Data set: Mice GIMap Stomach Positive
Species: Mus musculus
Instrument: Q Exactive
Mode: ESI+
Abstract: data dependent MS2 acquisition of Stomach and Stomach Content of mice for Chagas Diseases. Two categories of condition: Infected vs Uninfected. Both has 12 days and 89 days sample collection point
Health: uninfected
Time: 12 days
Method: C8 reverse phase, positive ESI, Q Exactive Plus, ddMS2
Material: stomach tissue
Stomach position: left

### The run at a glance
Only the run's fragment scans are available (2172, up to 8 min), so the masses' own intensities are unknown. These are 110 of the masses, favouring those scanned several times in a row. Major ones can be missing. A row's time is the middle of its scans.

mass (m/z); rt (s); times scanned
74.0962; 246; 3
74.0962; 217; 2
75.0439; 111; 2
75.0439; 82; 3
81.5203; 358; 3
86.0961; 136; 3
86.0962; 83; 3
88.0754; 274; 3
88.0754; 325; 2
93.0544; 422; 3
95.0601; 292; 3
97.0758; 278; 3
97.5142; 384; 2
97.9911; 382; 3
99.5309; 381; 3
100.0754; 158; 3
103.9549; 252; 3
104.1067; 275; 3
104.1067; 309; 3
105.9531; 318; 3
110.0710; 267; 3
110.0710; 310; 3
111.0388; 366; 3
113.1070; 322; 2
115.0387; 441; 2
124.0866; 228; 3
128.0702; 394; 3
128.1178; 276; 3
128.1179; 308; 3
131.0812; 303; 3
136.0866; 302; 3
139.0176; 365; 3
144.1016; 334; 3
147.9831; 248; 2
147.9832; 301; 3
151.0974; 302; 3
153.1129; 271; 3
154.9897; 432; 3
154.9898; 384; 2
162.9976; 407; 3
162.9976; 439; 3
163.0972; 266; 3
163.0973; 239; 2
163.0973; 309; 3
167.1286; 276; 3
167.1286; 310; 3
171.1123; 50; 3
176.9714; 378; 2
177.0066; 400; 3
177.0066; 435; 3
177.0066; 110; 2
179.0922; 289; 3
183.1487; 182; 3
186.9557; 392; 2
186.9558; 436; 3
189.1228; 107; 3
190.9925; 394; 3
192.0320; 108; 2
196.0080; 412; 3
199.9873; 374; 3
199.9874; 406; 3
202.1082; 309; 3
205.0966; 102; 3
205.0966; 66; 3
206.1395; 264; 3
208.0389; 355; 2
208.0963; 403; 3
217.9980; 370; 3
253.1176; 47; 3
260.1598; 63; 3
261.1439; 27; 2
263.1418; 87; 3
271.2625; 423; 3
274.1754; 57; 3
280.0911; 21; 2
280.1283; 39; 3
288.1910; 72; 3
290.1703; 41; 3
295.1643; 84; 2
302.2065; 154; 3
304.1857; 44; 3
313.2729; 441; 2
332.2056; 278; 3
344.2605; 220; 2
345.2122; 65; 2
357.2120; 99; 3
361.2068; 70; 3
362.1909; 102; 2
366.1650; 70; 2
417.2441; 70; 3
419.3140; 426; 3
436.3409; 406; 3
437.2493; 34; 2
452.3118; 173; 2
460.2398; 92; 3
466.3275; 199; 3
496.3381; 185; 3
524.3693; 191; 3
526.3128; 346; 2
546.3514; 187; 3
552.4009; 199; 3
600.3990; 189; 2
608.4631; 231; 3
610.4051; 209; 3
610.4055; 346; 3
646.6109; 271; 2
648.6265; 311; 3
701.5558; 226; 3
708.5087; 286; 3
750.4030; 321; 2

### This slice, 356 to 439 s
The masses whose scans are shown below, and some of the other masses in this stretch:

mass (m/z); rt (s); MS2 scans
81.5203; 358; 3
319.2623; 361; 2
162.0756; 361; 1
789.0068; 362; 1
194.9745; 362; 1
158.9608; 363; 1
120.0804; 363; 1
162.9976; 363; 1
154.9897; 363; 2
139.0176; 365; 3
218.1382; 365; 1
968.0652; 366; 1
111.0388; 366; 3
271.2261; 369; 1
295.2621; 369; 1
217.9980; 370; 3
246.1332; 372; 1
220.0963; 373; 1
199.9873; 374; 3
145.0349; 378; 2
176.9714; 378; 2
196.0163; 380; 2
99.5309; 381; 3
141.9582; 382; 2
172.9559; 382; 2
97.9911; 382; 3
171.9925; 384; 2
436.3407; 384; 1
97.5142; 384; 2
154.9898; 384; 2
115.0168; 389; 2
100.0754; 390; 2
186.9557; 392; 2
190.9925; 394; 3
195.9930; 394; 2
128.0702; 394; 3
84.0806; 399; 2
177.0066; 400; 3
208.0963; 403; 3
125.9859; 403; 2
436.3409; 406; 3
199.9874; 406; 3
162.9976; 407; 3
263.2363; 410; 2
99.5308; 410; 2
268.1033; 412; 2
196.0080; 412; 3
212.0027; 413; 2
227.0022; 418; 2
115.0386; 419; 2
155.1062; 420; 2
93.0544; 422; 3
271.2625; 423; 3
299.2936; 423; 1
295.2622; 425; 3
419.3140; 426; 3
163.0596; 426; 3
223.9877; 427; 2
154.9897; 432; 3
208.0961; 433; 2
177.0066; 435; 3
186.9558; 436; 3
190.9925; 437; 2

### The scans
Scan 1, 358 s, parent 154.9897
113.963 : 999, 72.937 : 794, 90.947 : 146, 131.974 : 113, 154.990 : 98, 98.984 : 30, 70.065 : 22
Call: Likely inorganic or metal-containing ion.

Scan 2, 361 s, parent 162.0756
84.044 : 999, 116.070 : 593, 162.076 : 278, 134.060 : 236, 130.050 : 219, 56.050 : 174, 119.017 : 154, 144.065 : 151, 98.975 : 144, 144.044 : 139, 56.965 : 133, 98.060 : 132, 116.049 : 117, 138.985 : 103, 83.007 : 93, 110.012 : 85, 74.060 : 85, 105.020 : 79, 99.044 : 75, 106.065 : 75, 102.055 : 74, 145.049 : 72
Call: [M+H]+ of C6H11NO4; a weak lead is Glutamic acid gamma methyl ester, COC(=O)CCC(N)C(=O)O or something close to it. Class: Carboxylic acids and derivatives.
Peaks:
- 56.050: C3H6N+
- 74.060: C3H8NO+ (C3H4O3 lost)
- 84.044: C4H6NO+ (C2H6O3 lost)
- 98.060: C5H8NO+ (CH2O2 + H2O lost)
- 99.044: C5H7O2+ (CH5NO2 lost)
- 102.055: C4H8NO2+ (C2H4O2 lost)
- 116.070: C5H10NO2+ (CH2O2 lost)
- 130.050: C5H8NO3+ (CH4O lost)
- 144.065: C6H10NO3+ (H2O lost)
- 145.049: C6H9O4+ (NH3 lost)
- 162.076: C6H12NO4+ (precursor)
Ranked candidates for C6H11NO4 [M+H]+:
- Glutamic acid gamma methyl ester, COC(=O)CCC(N)C(=O)O: 34%
- Aminoadipate, NC(CCCC(=O)O)C(=O)O: 4%
- methyl glutamate, COC(=O)C(N)CCC(=O)O: 3%
- other: 59%

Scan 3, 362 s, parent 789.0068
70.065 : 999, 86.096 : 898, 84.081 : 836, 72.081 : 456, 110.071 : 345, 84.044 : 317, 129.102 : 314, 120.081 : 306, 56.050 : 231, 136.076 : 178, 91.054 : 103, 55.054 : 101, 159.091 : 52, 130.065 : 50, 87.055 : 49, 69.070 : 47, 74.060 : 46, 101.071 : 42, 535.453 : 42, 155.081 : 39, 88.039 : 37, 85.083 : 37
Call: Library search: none. No confident formula. By mass alone: 136.076 C8H10NO+, 129.102 C6H13N2O+, 120.081 C8H10N+, 110.071 C5H8N3+, 91.054 C7H7+, 86.096 C5H12N+, 84.081 C5H10N+, 84.044 C4H6NO+, 72.081 C4H10N+, 70.065 C4H8N+, 56.050 C3H6N+, 55.054 C4H7+. Possible markers: 136.076 (tyrosine immonium), 120.081 (phenylalanine immonium), 110.071 (histidine immonium).

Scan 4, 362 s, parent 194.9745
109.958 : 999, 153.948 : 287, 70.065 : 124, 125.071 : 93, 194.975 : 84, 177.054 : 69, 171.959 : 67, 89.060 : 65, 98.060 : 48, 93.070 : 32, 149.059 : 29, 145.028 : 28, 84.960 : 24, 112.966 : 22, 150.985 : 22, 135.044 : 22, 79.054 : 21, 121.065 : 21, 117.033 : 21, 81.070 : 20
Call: Likely inorganic or metal-containing ion. A better scan would help confirm this.

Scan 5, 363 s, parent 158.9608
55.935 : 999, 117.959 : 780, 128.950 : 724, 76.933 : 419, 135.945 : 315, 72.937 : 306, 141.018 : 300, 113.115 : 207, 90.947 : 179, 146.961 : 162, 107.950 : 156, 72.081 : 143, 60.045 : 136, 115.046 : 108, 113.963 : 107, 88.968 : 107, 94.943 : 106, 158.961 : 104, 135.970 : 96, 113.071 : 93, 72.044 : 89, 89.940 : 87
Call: Likely inorganic or metal-containing ion.

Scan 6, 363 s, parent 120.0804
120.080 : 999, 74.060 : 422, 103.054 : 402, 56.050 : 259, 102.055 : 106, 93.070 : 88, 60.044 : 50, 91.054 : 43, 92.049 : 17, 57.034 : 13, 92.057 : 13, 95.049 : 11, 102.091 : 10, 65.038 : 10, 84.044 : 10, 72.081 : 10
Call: Ion formula C8H10N+; adduct and structure open.
Peaks:
- 56.050: C3H6N+ (C5H4 lost)
- 91.054: C7H7+ (CH3N lost)
- 93.070: C7H9+ (HCN lost)
- 103.054: C8H7+ (NH3 lost)
- 120.080: C8H10N+ (precursor)

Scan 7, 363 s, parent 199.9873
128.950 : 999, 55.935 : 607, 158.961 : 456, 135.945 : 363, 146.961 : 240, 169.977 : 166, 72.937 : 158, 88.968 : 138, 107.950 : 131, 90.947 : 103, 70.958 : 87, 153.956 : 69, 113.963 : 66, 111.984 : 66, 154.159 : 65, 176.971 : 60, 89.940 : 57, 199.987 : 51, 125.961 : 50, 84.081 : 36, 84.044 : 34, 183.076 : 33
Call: Likely inorganic or metal-containing ion.

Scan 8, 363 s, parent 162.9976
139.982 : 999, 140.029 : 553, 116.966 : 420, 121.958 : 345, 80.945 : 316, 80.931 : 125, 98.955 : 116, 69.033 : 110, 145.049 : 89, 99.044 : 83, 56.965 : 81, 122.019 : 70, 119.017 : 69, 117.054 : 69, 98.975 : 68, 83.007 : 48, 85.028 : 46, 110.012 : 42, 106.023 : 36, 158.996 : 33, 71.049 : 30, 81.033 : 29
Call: Likely inorganic or metal-containing ion. A better scan would help confirm this.

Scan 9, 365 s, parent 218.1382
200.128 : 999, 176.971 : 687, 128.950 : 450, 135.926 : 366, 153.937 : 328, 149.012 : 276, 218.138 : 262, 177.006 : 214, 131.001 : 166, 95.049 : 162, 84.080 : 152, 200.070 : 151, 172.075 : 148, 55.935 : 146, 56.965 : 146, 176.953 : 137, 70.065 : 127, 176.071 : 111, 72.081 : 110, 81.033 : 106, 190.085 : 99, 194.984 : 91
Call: Ion formula C10H20NO4+; adduct and structure open. A better scan would help confirm this. Some main peaks are unassigned, so the spectrum may be mixed.

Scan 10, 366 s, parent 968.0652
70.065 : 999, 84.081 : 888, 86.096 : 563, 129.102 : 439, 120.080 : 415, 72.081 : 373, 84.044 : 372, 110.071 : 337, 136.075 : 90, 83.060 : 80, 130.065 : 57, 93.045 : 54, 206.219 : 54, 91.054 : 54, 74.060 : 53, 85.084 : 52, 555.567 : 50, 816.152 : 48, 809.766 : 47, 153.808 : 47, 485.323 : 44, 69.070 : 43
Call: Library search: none. No confident formula. By mass alone: 136.075 C8H10NO+, 130.065 C9H8N+, 129.102 C6H13N2O+, 120.080 C8H10N+, 110.071 C5H8N3+, 93.045 C5H5N2+, 91.054 C7H7+, 86.096 C5H12N+, 84.081 C5H10N+, 84.044 C4H6NO+, 83.060 C4H7N2+, 74.060 C3H8NO+, 72.081 C4H10N+, 70.065 C4H8N+. Possible markers: 120.080 (phenylalanine immonium), 110.071 (histidine immonium), 86.096 (leucine or isoleucine immonium).

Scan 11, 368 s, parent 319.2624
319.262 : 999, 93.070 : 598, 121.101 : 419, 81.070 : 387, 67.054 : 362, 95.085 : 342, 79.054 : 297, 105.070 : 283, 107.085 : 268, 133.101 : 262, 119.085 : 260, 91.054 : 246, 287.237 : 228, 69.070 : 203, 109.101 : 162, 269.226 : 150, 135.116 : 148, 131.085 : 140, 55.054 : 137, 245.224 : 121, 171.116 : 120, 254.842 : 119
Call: Tentatively the lipid FA 20:3;O methyl ester (C21H36O3, [M+H-H2O]+).
Peaks:
- 55.054: C4H7+
- 67.054: C5H7+
- 69.070: C5H9+
- 79.054: C6H7+
- 81.070: C6H9+
- 91.054: C7H7+
- 93.070: C7H9+
- 95.085: C7H11+
- 105.070: C8H9+
- 107.085: C8H11+
- 109.101: C8H13+
- 119.085: C9H11+
- 121.101: C9H13+
- 131.085: C10H11+
- 133.101: C10H13+
- 135.116: C10H15+
- 171.116: C13H15+
- 269.226: C20H29+
- 287.237: C20H31O+ (CH4O lost)
- 319.262: C21H35O2+ (precursor)

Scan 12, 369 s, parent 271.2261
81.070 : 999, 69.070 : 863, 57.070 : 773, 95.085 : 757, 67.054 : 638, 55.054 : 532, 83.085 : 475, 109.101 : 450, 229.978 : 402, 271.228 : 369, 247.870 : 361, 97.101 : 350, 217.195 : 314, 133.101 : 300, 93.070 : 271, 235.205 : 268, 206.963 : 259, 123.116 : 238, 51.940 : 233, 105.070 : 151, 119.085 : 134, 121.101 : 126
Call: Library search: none. No confident formula. Neutral losses: 2 H2O to 235.205, 3 H2O to 217.195. By mass alone: 123.116 C9H15+, 109.101 C8H13+, 97.101 C7H13+, 95.085 C7H11+, 83.085 C6H11+, 81.070 C6H9+, 69.070 C5H9+, 67.054 C5H7+, 57.070 C4H9+, 55.054 C4H7+.

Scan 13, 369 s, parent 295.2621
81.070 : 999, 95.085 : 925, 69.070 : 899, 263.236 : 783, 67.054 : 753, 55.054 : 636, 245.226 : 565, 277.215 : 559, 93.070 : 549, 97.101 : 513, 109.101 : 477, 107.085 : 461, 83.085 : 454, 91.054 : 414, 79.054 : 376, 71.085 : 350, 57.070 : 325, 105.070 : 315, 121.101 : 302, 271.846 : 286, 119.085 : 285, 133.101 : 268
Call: Ion formula C19H35O2+; adduct and structure open. Class: Fatty Acyls.
Peaks:
- 55.054: C4H7+
- 57.070: C4H9+
- 67.054: C5H7+
- 69.070: C5H9+
- 71.085: C5H11+
- 79.054: C6H7+
- 81.070: C6H9+
- 83.085: C6H11+
- 91.054: C7H7+
- 93.070: C7H9+
- 95.085: C7H11+
- 97.101: C7H13+
- 105.070: C8H9+
- 107.085: C8H11+
- 109.101: C8H13+
- 119.085: C9H11+
- 121.101: C9H13+
- 133.101: C10H13+
- 245.226: C18H29+
- 263.236: C18H31O+ (CH4O lost)

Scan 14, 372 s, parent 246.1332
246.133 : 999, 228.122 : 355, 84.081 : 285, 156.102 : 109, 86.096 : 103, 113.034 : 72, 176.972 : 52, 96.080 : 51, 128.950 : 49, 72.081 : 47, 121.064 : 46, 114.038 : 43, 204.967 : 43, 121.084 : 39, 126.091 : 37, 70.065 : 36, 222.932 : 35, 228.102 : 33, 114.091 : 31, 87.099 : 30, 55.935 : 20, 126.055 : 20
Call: Ion formula C11H20NO5+; adduct and structure open.
Peaks:
- 70.065: C4H8N+
- 72.081: C4H10N+
- 84.081: C5H10N+
- 86.096: C5H12N+
- 96.080: C6H10N+
- 114.091: C6H12NO+
- 121.064: C8H9O+
- 126.055: C6H8NO2+
- 126.091: C7H12NO+
- 156.102: C8H14NO2+ (C3H6O3 lost)
- 228.122: C11H18NO4+ (H2O lost)
- 246.133: C11H20NO5+ (precursor)

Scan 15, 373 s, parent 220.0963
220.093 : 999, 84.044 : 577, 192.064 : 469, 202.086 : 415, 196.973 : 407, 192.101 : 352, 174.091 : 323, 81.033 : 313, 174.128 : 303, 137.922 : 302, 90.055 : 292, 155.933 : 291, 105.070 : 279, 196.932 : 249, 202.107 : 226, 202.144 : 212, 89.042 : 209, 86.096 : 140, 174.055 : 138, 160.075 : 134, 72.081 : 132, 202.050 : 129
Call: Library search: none. No confident formula. Neutral losses: H2O to 202.086, CO to 192.101, C2H4 to 192.064, CH2O2 to 174.091. By mass alone: 105.070 C8H9+, 84.044 C4H6NO+, 81.033 C5H5O+, 72.081 C4H10N+. Possible markers: 84.044 (glutamate or glutamine fragment).

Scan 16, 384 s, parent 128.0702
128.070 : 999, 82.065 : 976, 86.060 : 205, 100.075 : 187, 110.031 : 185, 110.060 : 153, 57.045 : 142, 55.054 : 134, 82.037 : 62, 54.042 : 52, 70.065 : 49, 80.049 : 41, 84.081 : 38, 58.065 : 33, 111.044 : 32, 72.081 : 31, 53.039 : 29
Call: Ion formula C6H10NO2+; adduct and structure open.
Peaks:
- 55.054: C4H7+ (C2H3NO2 lost)
- 70.065: C4H8N+ (C2H2O2 lost)
- 80.049: C5H6N+ (CH4O2 lost)
- 82.065: C5H8N+ (CH2O2 lost)
- 86.060: C4H8NO+ (C2H2O lost)
- 100.075: C5H10NO+ (CO lost)
- 110.060: C6H8NO+ (H2O lost)
- 128.070: C6H10NO2+ (precursor)

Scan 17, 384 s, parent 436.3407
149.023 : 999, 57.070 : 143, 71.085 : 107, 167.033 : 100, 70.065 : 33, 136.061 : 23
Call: Likely formula C26H42O4 ([M+NH4]+, ion C26H46NO4+). Class: Benzene and substituted derivatives.
Peaks:
- 57.070: C4H9+
- 71.085: C5H11+
- 149.023: C8H5O3+
- 167.033: C8H7O4+

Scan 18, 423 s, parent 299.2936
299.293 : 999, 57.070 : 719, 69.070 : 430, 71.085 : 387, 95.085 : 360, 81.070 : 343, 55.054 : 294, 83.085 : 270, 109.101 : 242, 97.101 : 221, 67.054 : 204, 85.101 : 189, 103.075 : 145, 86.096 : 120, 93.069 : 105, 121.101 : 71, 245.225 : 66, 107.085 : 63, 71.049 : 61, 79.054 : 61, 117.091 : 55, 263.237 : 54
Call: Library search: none. No confident formula. By mass alone: 117.091 C6H13O2+, 103.075 C5H11O2+, 97.101 C7H13+, 95.085 C7H11+, 93.069 C7H9+, 86.096 C5H12N+, 85.101 C6H13+, 83.085 C6H11+, 81.070 C6H9+, 79.054 C6H7+, 71.085 C5H11+, 71.049 C4H7O+, 69.070 C5H9+, 67.054 C5H7+, 57.070 C4H9+, 55.054 C4H7+. Possible markers: 86.096 (leucine or isoleucine immonium).

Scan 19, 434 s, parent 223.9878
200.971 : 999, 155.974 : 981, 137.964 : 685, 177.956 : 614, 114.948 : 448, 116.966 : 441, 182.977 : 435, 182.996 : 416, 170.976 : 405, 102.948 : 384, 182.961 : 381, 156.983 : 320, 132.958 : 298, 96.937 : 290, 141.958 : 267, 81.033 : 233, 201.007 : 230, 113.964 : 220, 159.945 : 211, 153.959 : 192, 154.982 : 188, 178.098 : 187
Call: Likely inorganic or metal-containing ion.

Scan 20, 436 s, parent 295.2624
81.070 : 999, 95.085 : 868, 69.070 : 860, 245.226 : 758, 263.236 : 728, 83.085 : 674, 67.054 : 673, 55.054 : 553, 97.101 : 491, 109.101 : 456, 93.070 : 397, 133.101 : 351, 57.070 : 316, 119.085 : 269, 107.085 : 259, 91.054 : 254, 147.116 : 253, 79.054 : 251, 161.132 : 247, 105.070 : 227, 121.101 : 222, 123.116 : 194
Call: Tentatively the lipid FA 18:1;O methyl ester (C19H36O3, [M+H-H2O]+).
Peaks:
- 55.054: C4H7+
- 57.070: C4H9+
- 67.054: C5H7+
- 69.070: C5H9+
- 79.054: C6H7+
- 81.070: C6H9+
- 83.085: C6H11+
- 91.054: C7H7+
- 93.070: C7H9+
- 95.085: C7H11+
- 97.101: C7H13+
- 105.070: C8H9+
- 107.085: C8H11+
- 109.101: C8H13+
- 119.085: C9H11+
- 121.101: C9H13+
- 123.116: C9H15+
- 133.101: C10H13+
- 147.116: C11H15+
- 161.132: C12H17+
- 245.226: C18H29+
- 263.236: C18H31O+ (CH4O lost)

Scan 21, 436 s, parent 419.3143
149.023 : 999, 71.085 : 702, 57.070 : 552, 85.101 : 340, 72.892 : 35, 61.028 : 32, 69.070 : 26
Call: Likely formula C26H42O4 ([M+H]+, ion C26H43O4+). Class: Benzene and substituted derivatives.
Peaks:
- 57.070: C4H9+
- 71.085: C5H11+
- 85.101: C6H13+
- 149.023: C8H5O3+

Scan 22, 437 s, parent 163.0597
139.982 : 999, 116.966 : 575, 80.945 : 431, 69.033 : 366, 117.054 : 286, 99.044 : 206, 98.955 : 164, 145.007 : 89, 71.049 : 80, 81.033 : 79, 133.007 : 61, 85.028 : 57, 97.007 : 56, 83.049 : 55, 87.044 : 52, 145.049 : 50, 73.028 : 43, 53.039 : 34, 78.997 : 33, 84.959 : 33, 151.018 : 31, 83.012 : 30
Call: Ion formula C6H11O5+; adduct and structure open. Some main peaks are unassigned, so the spectrum may be mixed.

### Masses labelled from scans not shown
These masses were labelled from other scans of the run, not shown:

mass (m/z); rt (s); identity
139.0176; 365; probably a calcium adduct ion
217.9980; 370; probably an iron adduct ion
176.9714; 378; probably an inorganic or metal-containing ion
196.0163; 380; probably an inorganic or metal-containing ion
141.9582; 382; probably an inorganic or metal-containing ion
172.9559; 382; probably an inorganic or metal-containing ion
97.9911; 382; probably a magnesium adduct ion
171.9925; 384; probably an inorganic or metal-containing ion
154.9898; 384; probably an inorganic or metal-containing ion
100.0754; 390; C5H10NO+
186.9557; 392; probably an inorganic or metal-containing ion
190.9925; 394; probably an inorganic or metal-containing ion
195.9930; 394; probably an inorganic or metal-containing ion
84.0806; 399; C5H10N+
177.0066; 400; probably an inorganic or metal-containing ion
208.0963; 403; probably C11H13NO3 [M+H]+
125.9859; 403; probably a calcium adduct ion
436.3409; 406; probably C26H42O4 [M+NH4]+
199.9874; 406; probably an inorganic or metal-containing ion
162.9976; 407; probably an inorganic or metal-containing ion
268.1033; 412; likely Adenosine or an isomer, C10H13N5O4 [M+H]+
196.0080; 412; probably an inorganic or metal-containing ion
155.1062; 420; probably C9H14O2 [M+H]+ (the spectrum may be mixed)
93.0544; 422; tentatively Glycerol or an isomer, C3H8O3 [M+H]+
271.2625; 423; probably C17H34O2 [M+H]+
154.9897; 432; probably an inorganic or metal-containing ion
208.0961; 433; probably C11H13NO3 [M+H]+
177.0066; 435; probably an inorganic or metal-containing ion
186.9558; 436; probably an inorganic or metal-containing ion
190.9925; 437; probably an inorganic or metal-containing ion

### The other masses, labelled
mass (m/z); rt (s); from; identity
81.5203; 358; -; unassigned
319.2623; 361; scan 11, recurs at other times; tentatively FA 20:3;O methyl ester, C21H36O3 [M+H-H2O]+ (perhaps background, or a peak's tail)
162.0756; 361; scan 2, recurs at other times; tentatively Glutamic acid gamma methyl ester or an isomer, C6H11NO4 [M+H]+ (perhaps background, or a peak's tail)
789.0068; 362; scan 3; unassigned
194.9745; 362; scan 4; probably an inorganic or metal-containing ion
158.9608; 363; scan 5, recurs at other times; probably an inorganic or metal-containing ion (perhaps background, or a peak's tail)
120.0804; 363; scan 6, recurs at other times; C8H10N+ (perhaps background, or a peak's tail)
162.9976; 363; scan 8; probably an inorganic or metal-containing ion
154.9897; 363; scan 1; probably an inorganic or metal-containing ion
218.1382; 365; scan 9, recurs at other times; probably C10H20NO4+ (the spectrum may be mixed) (perhaps background, or a peak's tail)
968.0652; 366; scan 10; unassigned
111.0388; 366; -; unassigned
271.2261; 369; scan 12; unassigned
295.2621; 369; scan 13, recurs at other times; C19H35O2+ (perhaps background, or a peak's tail)
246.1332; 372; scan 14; C11H20NO5+
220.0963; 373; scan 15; unassigned
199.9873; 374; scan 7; probably an inorganic or metal-containing ion
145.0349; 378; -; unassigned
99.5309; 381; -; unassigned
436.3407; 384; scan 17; probably C26H42O4 [M+NH4]+
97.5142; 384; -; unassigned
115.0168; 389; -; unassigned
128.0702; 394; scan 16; C6H10NO2+
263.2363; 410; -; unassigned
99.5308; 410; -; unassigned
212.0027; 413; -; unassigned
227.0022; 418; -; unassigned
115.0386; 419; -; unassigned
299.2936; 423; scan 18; unassigned
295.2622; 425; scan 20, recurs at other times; tentatively FA 18:1;O methyl ester, C19H36O3 [M+H-H2O]+ (perhaps background, or a peak's tail)
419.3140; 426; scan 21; probably C26H42O4 [M+H]+
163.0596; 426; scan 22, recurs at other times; probably C6H11O5+ (the spectrum may be mixed) (perhaps background, or a peak's tail)
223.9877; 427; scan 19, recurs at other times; probably an inorganic or metal-containing ion (perhaps background, or a peak's tail)